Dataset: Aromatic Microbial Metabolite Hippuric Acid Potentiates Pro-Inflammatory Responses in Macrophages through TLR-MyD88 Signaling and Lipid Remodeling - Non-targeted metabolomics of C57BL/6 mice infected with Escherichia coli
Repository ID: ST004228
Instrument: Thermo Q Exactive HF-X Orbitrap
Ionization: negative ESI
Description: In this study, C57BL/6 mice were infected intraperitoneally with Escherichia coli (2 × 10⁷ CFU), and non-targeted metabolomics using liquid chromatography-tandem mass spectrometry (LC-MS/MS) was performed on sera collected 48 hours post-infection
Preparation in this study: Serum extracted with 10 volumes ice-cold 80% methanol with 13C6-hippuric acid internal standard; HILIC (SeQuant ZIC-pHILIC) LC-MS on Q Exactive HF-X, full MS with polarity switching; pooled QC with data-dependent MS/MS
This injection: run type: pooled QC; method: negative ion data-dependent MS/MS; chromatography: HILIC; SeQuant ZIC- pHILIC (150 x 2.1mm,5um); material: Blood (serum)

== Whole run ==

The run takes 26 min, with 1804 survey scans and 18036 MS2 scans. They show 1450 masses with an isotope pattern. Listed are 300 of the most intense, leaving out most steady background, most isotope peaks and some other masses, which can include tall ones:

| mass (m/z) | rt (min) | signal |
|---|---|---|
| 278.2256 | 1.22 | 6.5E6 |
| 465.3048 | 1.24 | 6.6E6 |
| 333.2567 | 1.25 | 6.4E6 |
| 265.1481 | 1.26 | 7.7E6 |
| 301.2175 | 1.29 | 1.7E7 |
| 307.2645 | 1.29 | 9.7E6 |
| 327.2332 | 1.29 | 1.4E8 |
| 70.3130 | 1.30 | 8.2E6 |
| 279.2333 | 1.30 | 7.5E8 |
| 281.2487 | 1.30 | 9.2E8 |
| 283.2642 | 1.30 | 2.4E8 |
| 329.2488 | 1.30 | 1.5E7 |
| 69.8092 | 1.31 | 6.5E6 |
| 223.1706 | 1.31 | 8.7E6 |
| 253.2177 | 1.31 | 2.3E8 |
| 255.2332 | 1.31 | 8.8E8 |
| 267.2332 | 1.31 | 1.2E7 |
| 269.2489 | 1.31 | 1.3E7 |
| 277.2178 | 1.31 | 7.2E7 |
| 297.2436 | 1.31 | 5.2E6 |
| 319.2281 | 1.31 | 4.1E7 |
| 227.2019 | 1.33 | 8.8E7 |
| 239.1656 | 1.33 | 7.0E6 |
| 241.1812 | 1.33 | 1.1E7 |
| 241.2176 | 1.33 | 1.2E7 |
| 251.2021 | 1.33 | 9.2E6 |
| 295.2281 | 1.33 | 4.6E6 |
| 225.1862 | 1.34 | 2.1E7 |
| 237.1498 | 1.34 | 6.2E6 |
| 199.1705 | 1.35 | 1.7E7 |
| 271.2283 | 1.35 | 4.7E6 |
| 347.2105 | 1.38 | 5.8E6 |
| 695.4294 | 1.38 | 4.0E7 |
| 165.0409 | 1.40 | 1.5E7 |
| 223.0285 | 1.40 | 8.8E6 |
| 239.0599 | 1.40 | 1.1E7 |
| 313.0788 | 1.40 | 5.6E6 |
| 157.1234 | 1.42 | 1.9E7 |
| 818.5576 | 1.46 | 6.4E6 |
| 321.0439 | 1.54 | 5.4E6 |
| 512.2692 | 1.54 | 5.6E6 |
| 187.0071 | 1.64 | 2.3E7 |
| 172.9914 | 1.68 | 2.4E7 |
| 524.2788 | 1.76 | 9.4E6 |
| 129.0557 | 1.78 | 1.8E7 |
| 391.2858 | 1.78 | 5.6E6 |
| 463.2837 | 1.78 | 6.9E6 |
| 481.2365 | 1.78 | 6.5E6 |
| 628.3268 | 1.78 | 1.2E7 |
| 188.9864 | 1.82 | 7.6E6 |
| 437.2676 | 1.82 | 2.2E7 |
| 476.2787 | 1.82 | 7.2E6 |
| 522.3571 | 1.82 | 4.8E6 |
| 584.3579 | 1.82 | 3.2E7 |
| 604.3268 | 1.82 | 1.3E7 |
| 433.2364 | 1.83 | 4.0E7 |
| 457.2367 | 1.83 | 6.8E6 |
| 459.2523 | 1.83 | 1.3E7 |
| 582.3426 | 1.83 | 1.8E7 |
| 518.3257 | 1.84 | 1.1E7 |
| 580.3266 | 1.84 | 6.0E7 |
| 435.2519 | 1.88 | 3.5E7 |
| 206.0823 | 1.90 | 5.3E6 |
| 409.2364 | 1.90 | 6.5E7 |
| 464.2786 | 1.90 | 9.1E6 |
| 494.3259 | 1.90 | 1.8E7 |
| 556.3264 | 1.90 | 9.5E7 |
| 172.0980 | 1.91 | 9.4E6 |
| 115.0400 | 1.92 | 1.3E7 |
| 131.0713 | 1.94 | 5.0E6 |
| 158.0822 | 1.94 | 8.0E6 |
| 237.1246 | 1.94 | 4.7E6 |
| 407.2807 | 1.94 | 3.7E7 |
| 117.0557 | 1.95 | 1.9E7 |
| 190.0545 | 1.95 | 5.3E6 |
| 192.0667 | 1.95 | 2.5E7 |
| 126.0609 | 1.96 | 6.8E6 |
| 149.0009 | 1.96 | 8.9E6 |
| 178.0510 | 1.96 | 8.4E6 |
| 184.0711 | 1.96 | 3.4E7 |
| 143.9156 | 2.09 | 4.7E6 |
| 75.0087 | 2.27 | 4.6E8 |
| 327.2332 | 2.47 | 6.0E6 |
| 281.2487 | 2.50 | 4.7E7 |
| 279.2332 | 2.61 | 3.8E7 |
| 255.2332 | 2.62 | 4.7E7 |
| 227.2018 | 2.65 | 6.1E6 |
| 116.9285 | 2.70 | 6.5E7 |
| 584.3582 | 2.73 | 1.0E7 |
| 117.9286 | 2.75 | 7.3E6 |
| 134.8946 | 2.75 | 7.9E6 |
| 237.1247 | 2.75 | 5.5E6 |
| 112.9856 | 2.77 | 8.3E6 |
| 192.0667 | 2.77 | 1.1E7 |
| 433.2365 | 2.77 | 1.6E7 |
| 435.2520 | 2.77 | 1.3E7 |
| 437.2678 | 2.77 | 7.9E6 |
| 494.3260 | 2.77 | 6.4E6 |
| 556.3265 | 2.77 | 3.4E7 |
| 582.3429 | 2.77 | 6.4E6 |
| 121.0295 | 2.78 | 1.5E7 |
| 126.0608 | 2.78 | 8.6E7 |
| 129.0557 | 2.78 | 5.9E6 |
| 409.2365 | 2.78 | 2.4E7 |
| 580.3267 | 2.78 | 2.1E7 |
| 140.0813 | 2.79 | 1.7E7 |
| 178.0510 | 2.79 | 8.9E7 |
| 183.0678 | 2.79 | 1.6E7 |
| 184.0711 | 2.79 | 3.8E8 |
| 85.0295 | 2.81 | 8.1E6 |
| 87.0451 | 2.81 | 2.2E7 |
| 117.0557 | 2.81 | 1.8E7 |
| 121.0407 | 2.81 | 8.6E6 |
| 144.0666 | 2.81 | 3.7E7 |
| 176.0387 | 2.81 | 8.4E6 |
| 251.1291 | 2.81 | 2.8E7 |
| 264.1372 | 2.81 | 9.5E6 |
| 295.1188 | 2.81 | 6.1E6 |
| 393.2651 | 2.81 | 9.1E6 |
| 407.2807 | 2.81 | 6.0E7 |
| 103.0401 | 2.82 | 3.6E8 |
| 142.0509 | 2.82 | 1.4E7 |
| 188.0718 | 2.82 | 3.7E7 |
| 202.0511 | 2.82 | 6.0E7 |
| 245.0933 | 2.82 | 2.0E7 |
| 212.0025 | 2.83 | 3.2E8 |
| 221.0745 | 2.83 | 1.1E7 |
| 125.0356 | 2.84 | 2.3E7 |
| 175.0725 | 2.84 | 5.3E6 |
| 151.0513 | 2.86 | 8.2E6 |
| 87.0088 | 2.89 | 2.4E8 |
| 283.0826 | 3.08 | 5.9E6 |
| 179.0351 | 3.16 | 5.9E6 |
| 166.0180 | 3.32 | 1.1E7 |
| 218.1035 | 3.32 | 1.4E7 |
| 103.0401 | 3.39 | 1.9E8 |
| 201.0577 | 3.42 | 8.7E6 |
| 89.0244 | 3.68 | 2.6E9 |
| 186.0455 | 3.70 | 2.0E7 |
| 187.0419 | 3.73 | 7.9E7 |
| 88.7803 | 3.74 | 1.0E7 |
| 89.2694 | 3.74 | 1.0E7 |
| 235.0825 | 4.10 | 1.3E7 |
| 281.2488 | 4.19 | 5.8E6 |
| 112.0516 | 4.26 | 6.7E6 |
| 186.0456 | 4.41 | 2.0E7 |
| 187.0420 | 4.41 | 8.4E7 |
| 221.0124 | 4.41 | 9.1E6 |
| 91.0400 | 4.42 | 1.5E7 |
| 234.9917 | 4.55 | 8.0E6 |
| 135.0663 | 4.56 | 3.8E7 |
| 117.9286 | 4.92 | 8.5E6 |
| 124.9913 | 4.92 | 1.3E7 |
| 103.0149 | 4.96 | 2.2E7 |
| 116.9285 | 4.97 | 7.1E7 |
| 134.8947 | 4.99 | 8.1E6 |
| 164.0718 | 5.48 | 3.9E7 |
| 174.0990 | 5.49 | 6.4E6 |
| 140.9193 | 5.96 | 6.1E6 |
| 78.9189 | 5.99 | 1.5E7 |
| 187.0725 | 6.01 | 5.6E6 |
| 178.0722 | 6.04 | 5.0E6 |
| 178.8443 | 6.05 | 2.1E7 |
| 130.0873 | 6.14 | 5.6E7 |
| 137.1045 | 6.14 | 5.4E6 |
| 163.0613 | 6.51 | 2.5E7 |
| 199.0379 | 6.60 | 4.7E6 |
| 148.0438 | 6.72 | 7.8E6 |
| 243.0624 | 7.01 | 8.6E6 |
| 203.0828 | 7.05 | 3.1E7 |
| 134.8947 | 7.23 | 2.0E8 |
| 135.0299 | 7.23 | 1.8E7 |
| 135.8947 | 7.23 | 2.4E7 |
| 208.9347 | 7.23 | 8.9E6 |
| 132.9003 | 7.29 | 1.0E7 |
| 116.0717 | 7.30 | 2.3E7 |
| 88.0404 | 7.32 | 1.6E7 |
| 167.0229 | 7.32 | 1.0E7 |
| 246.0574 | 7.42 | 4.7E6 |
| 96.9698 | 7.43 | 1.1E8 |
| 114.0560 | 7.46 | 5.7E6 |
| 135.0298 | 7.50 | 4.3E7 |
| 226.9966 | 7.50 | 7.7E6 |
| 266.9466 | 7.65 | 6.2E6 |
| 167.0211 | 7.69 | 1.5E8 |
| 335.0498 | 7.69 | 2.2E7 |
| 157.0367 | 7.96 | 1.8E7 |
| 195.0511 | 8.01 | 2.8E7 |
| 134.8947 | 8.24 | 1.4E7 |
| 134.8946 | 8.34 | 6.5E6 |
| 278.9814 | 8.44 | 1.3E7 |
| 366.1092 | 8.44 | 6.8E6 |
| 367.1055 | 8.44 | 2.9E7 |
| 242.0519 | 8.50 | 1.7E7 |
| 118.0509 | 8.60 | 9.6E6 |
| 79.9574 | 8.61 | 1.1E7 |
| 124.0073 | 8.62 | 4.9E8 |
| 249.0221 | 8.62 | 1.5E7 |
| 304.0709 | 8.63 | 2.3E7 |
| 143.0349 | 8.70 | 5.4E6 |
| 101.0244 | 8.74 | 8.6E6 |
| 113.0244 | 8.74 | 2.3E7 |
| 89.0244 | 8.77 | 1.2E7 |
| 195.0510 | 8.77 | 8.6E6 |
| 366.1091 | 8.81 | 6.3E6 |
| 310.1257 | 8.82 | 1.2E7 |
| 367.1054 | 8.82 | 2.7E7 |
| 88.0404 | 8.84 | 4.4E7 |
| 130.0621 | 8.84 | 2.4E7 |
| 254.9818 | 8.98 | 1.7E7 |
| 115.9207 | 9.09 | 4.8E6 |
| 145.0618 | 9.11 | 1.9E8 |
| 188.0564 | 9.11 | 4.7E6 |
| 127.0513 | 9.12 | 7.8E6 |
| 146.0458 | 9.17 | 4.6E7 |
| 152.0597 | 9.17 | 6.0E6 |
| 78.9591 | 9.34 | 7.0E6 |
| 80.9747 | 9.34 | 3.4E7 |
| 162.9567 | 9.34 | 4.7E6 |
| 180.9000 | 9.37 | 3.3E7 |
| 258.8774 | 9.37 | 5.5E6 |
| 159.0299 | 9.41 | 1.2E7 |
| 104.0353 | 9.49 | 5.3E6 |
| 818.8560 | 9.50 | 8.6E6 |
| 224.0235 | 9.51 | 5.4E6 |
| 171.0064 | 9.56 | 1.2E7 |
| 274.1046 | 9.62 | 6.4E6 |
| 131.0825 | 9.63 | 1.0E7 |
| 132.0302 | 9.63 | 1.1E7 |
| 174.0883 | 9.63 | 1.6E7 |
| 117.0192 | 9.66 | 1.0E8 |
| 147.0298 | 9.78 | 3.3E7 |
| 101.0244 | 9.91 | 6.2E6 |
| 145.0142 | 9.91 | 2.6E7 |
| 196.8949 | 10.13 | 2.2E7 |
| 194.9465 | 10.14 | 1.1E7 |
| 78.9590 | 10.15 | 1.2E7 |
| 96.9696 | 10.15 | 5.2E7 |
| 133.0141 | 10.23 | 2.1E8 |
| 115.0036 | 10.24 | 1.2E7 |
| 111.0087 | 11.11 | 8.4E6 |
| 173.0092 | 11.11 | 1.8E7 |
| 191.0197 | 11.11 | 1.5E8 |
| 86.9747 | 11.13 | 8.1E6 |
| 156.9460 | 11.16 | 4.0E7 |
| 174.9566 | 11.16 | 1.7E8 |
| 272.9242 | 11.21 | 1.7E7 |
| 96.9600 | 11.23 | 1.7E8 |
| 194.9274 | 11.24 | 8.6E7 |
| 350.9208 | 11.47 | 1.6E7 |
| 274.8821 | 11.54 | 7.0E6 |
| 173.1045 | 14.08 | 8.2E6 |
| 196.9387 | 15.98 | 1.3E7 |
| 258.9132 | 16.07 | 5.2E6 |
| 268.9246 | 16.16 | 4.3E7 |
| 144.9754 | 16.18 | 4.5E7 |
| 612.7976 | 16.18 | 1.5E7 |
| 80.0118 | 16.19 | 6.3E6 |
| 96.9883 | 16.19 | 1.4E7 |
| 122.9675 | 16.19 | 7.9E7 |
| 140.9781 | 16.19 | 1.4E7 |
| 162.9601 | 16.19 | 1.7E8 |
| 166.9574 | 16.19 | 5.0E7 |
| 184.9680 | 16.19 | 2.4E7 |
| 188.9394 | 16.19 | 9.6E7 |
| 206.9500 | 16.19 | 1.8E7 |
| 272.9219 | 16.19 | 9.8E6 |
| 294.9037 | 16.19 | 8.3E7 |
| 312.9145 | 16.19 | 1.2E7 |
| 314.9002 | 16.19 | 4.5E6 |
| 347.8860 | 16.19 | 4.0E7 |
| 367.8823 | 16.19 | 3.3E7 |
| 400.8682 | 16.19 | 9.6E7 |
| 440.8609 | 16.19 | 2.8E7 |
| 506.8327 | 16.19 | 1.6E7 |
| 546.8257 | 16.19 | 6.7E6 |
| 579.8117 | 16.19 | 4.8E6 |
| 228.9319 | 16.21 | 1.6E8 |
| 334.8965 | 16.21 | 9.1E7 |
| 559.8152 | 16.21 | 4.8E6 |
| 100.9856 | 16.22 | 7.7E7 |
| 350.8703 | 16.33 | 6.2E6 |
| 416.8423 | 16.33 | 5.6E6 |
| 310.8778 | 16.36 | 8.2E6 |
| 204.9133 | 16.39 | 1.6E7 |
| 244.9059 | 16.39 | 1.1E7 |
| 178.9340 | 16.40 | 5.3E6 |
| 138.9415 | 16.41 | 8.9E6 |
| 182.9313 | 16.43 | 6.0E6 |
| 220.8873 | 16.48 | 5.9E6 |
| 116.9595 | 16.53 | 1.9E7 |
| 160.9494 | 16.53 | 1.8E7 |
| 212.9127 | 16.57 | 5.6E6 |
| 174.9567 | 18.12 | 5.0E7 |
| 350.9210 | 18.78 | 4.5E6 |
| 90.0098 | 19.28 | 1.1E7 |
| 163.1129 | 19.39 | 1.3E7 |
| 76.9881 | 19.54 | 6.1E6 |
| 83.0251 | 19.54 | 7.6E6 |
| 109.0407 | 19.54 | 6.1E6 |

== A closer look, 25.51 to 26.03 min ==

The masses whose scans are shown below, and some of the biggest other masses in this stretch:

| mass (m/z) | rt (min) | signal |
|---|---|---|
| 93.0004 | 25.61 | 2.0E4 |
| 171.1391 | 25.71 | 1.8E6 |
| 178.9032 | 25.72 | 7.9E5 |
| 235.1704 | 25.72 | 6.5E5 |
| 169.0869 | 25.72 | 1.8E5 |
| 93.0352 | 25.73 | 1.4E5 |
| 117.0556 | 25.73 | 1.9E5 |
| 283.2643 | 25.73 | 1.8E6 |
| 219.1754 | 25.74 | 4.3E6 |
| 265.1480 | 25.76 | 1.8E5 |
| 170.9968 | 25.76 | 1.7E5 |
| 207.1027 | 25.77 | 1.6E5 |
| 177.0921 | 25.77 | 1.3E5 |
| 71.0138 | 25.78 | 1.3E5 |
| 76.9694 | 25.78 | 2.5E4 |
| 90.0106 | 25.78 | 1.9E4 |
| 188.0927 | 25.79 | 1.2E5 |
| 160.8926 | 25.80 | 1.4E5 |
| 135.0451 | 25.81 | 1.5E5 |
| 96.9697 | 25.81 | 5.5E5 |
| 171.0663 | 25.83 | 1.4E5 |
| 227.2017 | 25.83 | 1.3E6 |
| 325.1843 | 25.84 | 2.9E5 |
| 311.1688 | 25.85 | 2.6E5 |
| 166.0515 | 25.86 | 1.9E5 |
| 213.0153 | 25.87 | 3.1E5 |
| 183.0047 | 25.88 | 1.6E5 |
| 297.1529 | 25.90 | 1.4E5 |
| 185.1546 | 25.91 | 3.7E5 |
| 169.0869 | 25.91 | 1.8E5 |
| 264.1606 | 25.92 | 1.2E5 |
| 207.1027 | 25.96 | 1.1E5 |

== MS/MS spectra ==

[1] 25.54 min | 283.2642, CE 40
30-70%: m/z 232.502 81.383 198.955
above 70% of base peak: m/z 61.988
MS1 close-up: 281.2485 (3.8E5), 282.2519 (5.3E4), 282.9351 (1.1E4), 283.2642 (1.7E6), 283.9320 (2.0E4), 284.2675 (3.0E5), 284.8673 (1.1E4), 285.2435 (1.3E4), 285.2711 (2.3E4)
Tentative composition C18H35O2-. A better scan would help confirm this. Much of the strong signal is not assigned to this ion.

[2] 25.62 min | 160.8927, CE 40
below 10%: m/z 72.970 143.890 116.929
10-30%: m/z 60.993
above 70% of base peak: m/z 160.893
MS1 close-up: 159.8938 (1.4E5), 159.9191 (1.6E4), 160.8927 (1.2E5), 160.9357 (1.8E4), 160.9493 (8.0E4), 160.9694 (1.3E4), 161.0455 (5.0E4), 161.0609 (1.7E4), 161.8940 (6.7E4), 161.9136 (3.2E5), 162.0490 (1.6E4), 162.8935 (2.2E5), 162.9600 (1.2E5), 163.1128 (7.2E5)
Likely inorganic or metal-containing ion. (p = 0.80) The spectrum may be mixed.

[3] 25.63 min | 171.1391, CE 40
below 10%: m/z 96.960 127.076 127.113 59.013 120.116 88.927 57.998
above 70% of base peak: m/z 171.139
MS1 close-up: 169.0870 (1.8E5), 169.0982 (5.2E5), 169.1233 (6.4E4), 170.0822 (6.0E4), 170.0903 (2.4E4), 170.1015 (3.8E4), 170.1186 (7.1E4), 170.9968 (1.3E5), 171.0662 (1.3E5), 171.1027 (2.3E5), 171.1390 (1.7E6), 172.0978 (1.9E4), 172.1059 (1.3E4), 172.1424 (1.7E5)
Ion C10H19O2-, likely [M-H]- of C10H20O2; structure open.

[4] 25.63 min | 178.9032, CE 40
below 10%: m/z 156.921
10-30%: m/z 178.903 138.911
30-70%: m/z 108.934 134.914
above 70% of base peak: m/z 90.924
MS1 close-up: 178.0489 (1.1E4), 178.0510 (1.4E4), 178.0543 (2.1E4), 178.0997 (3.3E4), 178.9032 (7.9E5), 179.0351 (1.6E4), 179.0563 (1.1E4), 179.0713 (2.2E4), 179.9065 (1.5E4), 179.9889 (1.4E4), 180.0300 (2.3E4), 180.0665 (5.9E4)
Likely inorganic or metal-containing ion. (p = 0.80)

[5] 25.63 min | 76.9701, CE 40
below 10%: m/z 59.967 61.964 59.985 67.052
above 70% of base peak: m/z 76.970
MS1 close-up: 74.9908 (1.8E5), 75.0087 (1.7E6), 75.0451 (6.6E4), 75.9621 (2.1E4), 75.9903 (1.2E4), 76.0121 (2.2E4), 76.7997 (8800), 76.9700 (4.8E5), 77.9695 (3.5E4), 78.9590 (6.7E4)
Likely inorganic or metal-containing ion. A better scan would help confirm this. (p = 0.78)

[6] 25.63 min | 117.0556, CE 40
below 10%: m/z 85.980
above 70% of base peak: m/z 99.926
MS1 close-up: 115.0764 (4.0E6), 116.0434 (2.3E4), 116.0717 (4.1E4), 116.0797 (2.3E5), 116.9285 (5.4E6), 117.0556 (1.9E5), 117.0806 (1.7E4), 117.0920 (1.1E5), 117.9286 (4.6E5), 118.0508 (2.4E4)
Tentative composition C5H9O3-. The spectrum may be mixed.

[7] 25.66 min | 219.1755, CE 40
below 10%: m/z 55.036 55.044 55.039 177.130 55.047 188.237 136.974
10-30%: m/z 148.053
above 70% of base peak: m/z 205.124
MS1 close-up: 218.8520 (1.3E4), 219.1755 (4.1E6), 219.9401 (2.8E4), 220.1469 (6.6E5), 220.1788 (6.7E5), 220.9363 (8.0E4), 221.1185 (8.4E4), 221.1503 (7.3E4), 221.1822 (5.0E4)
Tentative composition C15H23O-. Much of the strong signal is not assigned to this ion.

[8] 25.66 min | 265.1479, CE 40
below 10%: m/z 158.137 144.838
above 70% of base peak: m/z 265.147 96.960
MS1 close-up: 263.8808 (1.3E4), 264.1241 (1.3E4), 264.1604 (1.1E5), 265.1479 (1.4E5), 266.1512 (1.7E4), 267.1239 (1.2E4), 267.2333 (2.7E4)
Ion C12H25O4S-, likely [M-H]- of C12H26O4S; structure open. (p = 0.86). Likely class: Organic sulfuric acids and derivatives.
Peak assignments:
- m/z 96.960 HO4S-
- m/z 265.147 C12H25O4S- (precursor)

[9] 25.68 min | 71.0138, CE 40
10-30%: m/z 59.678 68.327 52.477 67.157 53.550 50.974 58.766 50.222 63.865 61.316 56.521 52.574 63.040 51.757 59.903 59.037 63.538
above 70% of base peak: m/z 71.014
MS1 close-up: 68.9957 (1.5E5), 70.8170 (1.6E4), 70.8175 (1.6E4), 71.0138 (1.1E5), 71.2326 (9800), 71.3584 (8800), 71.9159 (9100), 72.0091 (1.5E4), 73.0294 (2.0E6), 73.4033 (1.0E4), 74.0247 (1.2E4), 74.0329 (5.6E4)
Tentative composition C3H3O2-. May be an in-source fragment. Much of the strong signal is not assigned to this ion.

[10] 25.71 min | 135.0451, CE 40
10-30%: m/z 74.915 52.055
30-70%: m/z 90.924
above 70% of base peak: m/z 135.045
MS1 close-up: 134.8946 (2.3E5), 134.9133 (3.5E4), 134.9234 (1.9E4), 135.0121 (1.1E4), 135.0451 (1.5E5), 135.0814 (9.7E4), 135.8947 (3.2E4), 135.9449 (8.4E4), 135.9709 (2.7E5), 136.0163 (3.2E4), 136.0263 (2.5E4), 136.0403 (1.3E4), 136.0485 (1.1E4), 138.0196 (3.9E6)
Tentative composition C8H7O2-. The spectrum may be mixed.

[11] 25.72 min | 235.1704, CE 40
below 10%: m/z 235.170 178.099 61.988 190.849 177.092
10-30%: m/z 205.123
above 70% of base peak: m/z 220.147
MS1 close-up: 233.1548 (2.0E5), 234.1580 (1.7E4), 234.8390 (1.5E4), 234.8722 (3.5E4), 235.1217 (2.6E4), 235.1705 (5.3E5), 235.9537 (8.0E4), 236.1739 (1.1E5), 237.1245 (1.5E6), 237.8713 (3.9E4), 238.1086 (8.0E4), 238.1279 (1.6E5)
Ion C15H23O2-, likely [M-H]- of C15H24O2; structure open. (p = 1.00).
Peak assignments:
- m/z 205.123 C13H17O2-
- m/z 220.147 C14H20O2-•
- m/z 235.170 C15H23O2- (precursor)
Candidates for C15H24O2 [M-H]-, with the chance of each:
- 0.31 2,6-di-tert-butyl-4-methoxyphenol, COc1cc(C(C)(C)C)c(O)c(C(C)(C)C)c1
- 0.16 2,5-Di-tert-butyl-4-methoxyphenol, COc1cc(C(C)(C)C)c(O)cc1C(C)(C)C
- 0.53 something else

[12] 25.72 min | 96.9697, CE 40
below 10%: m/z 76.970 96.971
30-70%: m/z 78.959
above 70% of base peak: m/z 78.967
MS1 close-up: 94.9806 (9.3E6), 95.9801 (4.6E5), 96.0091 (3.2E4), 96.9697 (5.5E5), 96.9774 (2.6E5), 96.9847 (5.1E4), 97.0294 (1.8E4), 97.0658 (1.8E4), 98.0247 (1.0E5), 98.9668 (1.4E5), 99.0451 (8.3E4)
Likely inorganic or metal-containing ion. (p = 0.80)

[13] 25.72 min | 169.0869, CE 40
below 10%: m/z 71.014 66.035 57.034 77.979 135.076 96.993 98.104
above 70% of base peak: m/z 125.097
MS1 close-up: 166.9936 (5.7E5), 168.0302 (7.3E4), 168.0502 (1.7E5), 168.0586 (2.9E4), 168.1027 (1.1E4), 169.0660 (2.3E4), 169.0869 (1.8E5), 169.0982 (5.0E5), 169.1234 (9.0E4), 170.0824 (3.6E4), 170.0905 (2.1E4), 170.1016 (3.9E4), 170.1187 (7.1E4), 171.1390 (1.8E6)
Ion C9H13O3-, likely [M-H]- of C9H14O3; structure open. (p = 0.97).
Peak assignments:
- m/z 57.034 C3H5O-
- m/z 71.014 C3H3O2-
- m/z 125.097 C8H13O-
Candidates for C9H14O3 [M-H]-, with the chance of each:
- 0.09 CC(=O)C1CC(C(=O)O)C1(C)C
- 0.08 2,2-dimethyl-4-oxocyclohexane-1-carboxylic acid, CC1(C)CC(=O)CCC1C(=O)O
- 0.05 3,3-dimethyl-4-oxocyclohexane-1-carboxylic acid, CC1(C)CC(C(=O)O)CCC1=O
- 0.04 2,2-dimethyl-5-oxocyclohexane-1-carboxylic acid, CC1(C)CCC(=O)CC1C(=O)O
- 0.03 1-methyl-2-oxabicyclo[2.2.2]octane-3-carboxylic acid, CC12CCC(CC1)C(C(=O)O)O2
- 0.71 something else

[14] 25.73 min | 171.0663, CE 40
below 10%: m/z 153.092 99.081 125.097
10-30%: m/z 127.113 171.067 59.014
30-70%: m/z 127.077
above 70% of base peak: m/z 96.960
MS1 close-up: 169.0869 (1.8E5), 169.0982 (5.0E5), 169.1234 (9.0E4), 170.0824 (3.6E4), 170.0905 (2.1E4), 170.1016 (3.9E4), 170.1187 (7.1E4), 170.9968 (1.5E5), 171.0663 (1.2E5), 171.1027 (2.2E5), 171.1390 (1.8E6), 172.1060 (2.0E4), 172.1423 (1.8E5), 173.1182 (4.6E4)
The ion is C8H11O4-. The spectrum may be mixed.

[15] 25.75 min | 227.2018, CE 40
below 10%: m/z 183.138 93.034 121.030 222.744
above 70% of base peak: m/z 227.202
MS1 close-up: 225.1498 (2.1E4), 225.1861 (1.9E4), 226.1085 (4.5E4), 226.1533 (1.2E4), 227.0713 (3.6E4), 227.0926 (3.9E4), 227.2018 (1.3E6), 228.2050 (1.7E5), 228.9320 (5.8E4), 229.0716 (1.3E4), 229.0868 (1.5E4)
Ion C14H27O2-, likely [M-H]- of C14H28O2; structure open.

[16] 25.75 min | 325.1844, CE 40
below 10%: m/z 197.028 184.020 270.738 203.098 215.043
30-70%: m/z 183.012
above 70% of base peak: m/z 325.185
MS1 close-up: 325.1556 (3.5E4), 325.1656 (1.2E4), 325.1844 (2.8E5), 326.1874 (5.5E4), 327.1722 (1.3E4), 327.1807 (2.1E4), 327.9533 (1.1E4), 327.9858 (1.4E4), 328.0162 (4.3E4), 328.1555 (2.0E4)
[M-H]- of C18H30O3S; a weak lead is 4-dodecan-6-ylbenzenesulfonic acid, CCCCCCC(CCCCC)c1ccc(S(=O)(=O)O)cc1 or something close to it. (p = 0.52). Likely class: Benzene and substituted derivatives.
Peak assignments:
- m/z 183.012 C8H7O3S-
- m/z 184.020 C8H8O3S-•
- m/z 197.028 C9H9O3S-
- m/z 325.185 C18H29O3S- (precursor)

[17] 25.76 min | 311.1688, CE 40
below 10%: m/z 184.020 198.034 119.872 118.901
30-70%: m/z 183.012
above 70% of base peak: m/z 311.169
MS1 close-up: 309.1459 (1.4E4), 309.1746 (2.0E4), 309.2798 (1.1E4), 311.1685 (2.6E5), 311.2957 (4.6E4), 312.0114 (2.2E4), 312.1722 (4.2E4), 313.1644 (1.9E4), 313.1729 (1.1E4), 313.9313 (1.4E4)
Ion C17H27O3S-, likely [M-H]- of C17H28O3S; structure open. (p = 0.98). Likely class: Benzene and substituted derivatives.
Peak assignments:
- m/z 183.012 C8H7O3S-
- m/z 311.169 C17H27O3S- (precursor)
Candidates for C17H28O3S [M-H]-, with the chance of each:
- 0.13 4-undecan-3-ylbenzenesulfonic acid, CCCCCCCCC(CC)c1ccc(S(=O)(=O)O)cc1
- 0.11 4-undecan-6-ylbenzenesulfonic acid, CCCCCC(CCCCC)c1ccc(S(=O)(=O)O)cc1
- 0.07 C11-LAS, CCCCCCC(CCCC)c1ccc(S(=O)(=O)O)cc1
- 0.07 4-undecan-2-ylbenzenesulfonic acid, CCCCCCCCCC(C)c1ccc(S(=O)(=O)O)cc1
- 0.62 something else

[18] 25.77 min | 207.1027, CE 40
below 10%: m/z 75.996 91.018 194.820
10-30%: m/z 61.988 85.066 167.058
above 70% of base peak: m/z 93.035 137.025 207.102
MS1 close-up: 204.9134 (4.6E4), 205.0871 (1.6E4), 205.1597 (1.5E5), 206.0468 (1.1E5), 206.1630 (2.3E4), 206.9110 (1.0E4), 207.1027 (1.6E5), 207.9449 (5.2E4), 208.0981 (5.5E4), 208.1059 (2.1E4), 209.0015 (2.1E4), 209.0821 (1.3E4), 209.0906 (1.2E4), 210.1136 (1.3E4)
The ion is C12H15O3-. (p = 1.00). Likely class: Benzene and substituted derivatives.
Peak assignments:
- m/z 85.066 C5H9O-
- m/z 93.035 C6H5O-
- m/z 137.025 C7H5O3-
- m/z 207.102 C12H15O3- (precursor)

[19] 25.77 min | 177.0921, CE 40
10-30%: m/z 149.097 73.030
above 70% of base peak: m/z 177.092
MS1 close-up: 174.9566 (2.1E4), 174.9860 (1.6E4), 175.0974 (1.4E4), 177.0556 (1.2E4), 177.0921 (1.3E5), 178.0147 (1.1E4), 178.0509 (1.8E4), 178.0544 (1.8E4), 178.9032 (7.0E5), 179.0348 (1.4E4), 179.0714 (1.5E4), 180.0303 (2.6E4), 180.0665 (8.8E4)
Ion C11H13O2-, likely [M-H]- of C11H14O2; structure open. (p = 0.98).
Peak assignments:
- m/z 73.030 C3H5O2-
- m/z 149.097 C10H13O-
- m/z 177.092 C11H13O2- (precursor)
Candidates for C11H14O2 [M-H]-, with the chance of each:
- 0.12 4-tert-Butylbenzoic acid, CC(C)(C)c1ccc(C(=O)O)cc1
- 0.03 3-tert-Butyl-2-hydroxybenzaldehyde, CC(C)(C)c1cccc(C=O)c1O
- 0.85 something else

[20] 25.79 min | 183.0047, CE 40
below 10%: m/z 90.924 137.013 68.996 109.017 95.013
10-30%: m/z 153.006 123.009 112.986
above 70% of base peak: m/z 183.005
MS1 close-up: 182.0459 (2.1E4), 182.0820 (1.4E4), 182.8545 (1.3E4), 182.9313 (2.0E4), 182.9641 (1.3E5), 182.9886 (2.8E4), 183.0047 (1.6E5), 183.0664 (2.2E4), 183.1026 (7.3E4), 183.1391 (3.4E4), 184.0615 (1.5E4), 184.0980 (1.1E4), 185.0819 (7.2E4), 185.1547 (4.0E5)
Ion C6H3N2O5-, likely [M-H]- of C6H4N2O5; structure open. The spectrum may be mixed.

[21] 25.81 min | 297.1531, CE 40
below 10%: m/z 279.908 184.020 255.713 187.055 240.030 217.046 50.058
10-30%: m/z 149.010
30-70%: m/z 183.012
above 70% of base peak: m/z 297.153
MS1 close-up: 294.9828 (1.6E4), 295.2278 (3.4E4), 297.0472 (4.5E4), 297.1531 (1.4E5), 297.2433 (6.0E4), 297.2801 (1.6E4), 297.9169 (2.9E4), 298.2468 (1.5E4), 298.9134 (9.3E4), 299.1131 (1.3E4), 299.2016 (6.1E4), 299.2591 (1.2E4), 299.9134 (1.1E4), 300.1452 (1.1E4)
The ion is C16H25O3S-. (p = 0.97). Likely class: Benzene and substituted derivatives.
Peak assignments:
- m/z 183.012 C8H7O3S-
- m/z 184.020 C8H8O3S-•
- m/z 297.153 C16H25O3S- (precursor)

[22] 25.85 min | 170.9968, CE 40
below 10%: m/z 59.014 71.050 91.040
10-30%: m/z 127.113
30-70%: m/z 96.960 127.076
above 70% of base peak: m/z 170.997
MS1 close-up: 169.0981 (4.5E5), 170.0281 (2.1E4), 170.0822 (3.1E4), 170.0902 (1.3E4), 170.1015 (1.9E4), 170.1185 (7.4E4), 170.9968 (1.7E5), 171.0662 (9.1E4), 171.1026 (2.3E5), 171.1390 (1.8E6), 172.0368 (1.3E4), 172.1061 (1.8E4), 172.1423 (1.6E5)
The ion is C3H7O6S-. (p = 0.91).
Peak assignments:
- m/z 59.014 C2H3O2-
- m/z 91.040 C3H7O3-
- m/z 96.960 HO4S-
- m/z 170.997 C3H7O6S- (precursor)

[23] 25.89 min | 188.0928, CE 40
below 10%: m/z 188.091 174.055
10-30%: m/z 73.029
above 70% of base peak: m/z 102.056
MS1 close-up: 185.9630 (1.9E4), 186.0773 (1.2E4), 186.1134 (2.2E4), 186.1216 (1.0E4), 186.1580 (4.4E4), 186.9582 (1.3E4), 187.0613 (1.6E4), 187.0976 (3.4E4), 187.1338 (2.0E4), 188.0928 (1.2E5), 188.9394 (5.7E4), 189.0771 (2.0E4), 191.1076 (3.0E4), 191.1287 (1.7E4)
Ion C8H14NO4-, likely [M-H]- of C8H15NO4; structure open. (p = 0.94). Likely class: Carboxylic acids and derivatives.
Peak assignments:
- m/z 73.029 C3H5O2-
- m/z 102.056 C4H8NO2-
- m/z 188.091 C8H14NO4- (precursor)

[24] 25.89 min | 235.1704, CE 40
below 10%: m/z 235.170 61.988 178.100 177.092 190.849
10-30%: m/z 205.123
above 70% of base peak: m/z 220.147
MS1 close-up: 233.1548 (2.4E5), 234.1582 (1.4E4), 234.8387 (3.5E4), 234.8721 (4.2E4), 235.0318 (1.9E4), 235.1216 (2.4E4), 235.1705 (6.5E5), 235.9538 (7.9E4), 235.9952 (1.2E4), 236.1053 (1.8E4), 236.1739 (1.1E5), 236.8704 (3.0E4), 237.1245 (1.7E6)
Ion C15H23O2-, likely [M-H]- of C15H24O2; structure open. (p = 1.00). Likely class: Phenols.
Peak assignments:
- m/z 205.123 C13H17O2-
- m/z 220.147 C14H20O2-•
- m/z 235.170 C15H23O2- (precursor)
Candidates for C15H24O2 [M-H]-, with the chance of each:
- 0.31 2,6-di-tert-butyl-4-methoxyphenol, COc1cc(C(C)(C)C)c(O)c(C(C)(C)C)c1
- 0.16 2,5-Di-tert-butyl-4-methoxyphenol, COc1cc(C(C)(C)C)c(O)cc1C(C)(C)C
- 0.53 something else

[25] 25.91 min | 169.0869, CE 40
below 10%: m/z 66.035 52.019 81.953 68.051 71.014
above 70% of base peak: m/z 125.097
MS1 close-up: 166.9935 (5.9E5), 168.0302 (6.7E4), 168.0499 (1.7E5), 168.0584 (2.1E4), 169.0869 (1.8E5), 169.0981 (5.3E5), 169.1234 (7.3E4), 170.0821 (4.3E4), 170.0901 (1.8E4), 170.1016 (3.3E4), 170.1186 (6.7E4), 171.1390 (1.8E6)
Ion C9H13O3-, likely [M-H]- of C9H14O3; structure open. (p = 0.97).
Peak assignments:
- m/z 71.014 C3H3O2-
- m/z 125.097 C8H13O-
Candidates for C9H14O3 [M-H]-, with the chance of each:
- 0.10 CC(=O)C1CC(C(=O)O)C1(C)C
- 0.08 2,2-dimethyl-4-oxocyclohexane-1-carboxylic acid, CC1(C)CC(=O)CCC1C(=O)O
- 0.05 3,3-dimethyl-4-oxocyclohexane-1-carboxylic acid, CC1(C)CC(C(=O)O)CCC1=O
- 0.04 2,2-dimethyl-5-oxocyclohexane-1-carboxylic acid, CC1(C)CCC(=O)CC1C(=O)O
- 0.03 1-methyl-2-oxabicyclo[2.2.2]octane-3-carboxylic acid, CC12CCC(CC1)C(C(=O)O)O2
- 0.70 something else

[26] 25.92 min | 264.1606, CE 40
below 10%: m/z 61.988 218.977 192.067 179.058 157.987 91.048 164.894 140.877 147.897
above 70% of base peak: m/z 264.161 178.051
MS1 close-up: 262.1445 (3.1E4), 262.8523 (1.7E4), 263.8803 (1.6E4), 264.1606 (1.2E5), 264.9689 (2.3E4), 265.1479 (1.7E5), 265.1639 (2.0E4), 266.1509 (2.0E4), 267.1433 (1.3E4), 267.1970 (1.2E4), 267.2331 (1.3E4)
The ion is C15H22NO3-. A better scan would help confirm this. (p = 0.91).
Peak assignments:
- m/z 178.051 C9H8NO3-
- m/z 192.067 C10H10NO3-
- m/z 264.161 C15H22NO3- (precursor)

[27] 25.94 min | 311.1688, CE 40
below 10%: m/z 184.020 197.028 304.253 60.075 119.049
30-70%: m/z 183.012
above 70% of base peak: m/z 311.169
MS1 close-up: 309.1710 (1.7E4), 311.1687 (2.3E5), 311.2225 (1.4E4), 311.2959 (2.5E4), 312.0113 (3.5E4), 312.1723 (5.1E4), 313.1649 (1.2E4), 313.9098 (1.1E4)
Ion C17H27O3S-, likely [M-H]- of C17H28O3S; structure open. (p = 0.99).
Peak assignments:
- m/z 119.049 C8H7O-
- m/z 183.012 C8H7O3S-
- m/z 184.020 C8H8O3S-•
- m/z 197.028 C9H9O3S-
- m/z 311.169 C17H27O3S- (precursor)
Candidates for C17H28O3S [M-H]-, with the chance of each:
- 0.13 4-undecan-3-ylbenzenesulfonic acid, CCCCCCCCC(CC)c1ccc(S(=O)(=O)O)cc1
- 0.11 4-undecan-6-ylbenzenesulfonic acid, CCCCCC(CCCCC)c1ccc(S(=O)(=O)O)cc1
- 0.07 C11-LAS, CCCCCCC(CCCC)c1ccc(S(=O)(=O)O)cc1
- 0.07 4-undecan-2-ylbenzenesulfonic acid, CCCCCCCCCC(C)c1ccc(S(=O)(=O)O)cc1
- 0.62 something else

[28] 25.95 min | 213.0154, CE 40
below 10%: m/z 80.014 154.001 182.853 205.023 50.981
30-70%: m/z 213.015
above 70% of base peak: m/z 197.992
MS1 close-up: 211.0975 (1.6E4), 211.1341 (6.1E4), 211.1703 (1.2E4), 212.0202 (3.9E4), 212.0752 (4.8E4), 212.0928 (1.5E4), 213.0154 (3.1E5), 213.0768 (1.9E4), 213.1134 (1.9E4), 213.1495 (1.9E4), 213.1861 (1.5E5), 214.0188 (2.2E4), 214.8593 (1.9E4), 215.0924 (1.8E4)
Ion C7H5N2O6-, likely [M-H]- of C7H6N2O6; structure open. (p = 0.86). Likely class: Phenols.
Peak assignments:
- m/z 80.014 C4H2NO-
- m/z 213.015 C7H5N2O6- (precursor)

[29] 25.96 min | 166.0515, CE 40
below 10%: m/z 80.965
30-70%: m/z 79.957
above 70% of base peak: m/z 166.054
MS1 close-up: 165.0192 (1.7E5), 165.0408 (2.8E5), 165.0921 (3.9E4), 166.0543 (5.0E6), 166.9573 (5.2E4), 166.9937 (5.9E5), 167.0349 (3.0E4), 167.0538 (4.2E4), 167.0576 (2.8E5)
Ion C5H12NO3S-, likely [M-H]- of C5H13NO3S; structure open. (p = 0.82). Likely class: Organic sulfonic acids and derivatives.
Peak assignments:
- m/z 80.965 HO3S-
- m/z 166.054 C5H12NO3S- (precursor)
Candidates for C5H13NO3S [M-H]-, with the chance of each:
- 0.05 5-aminopentane-1-sulfonic acid, NCCCCCS(=O)(=O)O
- 0.05 2-(propylamino)ethanesulfonic acid, CCCNCCS(=O)(=O)O
- 0.04 2-methyl-1-(methylamino)propane-1-sulfonic acid, CNC(C(C)C)S(=O)(=O)O
- 0.04 3-amino-2-methylbutane-2-sulfonic acid, CC(N)C(C)(C)S(=O)(=O)O
- 0.82 something else

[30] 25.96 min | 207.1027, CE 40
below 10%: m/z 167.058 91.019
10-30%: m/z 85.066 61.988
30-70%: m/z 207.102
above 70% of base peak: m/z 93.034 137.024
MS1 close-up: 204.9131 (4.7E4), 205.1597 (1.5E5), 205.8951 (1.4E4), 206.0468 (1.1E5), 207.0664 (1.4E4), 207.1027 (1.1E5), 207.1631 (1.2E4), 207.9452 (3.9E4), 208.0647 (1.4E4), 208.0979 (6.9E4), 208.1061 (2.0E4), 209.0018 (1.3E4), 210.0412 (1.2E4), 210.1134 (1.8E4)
The ion is C12H15O3-. (p = 1.00).
Peak assignments:
- m/z 85.066 C5H9O-
- m/z 93.034 C6H5O-
- m/z 137.024 C7H5O3-
- m/z 207.102 C12H15O3- (precursor)

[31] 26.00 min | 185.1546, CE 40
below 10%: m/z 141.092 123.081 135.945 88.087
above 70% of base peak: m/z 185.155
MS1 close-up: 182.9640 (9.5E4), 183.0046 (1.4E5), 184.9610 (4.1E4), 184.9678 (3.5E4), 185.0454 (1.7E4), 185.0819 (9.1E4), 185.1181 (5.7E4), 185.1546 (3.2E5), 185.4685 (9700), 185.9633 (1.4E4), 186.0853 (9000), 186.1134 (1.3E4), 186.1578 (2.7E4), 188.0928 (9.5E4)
The ion is C11H21O2-. (p = 0.97).
Peak assignments:
- m/z 123.081 C8H11O-
- m/z 141.092 C8H13O2-
- m/z 185.155 C11H21O2- (precursor)

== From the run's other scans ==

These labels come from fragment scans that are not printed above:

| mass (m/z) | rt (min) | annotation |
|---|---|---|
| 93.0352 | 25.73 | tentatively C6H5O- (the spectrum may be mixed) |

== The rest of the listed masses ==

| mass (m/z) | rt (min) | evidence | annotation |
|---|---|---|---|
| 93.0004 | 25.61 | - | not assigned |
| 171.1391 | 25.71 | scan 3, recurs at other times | probably C10H20O2 [M-H]- (perhaps background, or a peak's tail) |
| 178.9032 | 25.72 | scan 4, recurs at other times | probably an inorganic or metal-containing ion (perhaps background, or a peak's tail) |
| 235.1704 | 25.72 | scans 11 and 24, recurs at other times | probably C15H24O2 [M-H]- (perhaps background, or a peak's tail) |
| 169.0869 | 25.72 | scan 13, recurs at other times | probably C9H14O3 [M-H]- (perhaps background, or a peak's tail) |
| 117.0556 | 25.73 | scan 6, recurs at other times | tentatively C5H9O3- (the spectrum may be mixed) (perhaps background, or a peak's tail) |
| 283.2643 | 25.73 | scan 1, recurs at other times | tentatively C18H35O2- (the spectrum may be mixed) (perhaps background, or a peak's tail) |
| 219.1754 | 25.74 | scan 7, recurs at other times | tentatively C15H23O- (the spectrum may be mixed) (perhaps background, or a peak's tail) |
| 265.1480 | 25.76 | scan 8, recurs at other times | probably C12H26O4S [M-H]- (perhaps background, or a peak's tail) |
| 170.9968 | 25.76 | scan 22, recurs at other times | C3H7O6S- (perhaps background, or a peak's tail) |
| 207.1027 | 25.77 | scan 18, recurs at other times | C12H15O3- (perhaps background, or a peak's tail) |
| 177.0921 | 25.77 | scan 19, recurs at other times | probably C11H14O2 [M-H]- (perhaps background, or a peak's tail) |
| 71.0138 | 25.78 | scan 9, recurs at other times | tentatively C3H3O2- (the spectrum may be mixed) (perhaps background, or a peak's tail) |
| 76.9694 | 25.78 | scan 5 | probably an inorganic or metal-containing ion |
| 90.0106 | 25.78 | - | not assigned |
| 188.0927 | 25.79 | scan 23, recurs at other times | probably C8H15NO4 [M-H]- (perhaps background, or a peak's tail) |
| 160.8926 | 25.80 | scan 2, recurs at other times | probably an inorganic or metal-containing ion (perhaps background, or a peak's tail) |
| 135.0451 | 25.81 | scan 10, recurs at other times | tentatively C8H7O2- (the spectrum may be mixed) (perhaps background, or a peak's tail) |
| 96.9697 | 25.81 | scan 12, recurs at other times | probably an inorganic or metal-containing ion (perhaps background, or a peak's tail) |
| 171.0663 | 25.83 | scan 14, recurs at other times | probably C8H11O4- (the spectrum may be mixed) (perhaps background, or a peak's tail) |
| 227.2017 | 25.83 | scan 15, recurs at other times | probably C14H28O2 [M-H]- (perhaps background, or a peak's tail) |
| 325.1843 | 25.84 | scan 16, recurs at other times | tentatively 4-dodecan-6-ylbenzenesulfonic acid or an isomer, C18H30O3S [M-H]-, usually a lab contaminant (perhaps background, or a peak's tail) |
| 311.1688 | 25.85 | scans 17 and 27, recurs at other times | probably C17H28O3S [M-H]- (perhaps background, or a peak's tail) |
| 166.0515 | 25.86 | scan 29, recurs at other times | probably C5H13NO3S [M-H]- (perhaps background, or a peak's tail) |
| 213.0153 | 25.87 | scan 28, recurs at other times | probably C7H6N2O6 [M-H]- (perhaps background, or a peak's tail) |
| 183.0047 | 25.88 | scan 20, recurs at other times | probably C6H4N2O5 [M-H]- (the spectrum may be mixed) (perhaps background, or a peak's tail) |
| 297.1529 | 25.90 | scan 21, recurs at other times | C16H25O3S- (perhaps background, or a peak's tail) |
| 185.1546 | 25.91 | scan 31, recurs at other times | C11H21O2- (perhaps background, or a peak's tail) |
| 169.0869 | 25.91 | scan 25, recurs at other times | probably C9H14O3 [M-H]- (perhaps background, or a peak's tail) |
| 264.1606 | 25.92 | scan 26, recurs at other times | probably C15H22NO3- (perhaps background, or a peak's tail) |
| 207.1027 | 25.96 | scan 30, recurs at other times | C12H15O3- (perhaps background, or a peak's tail) |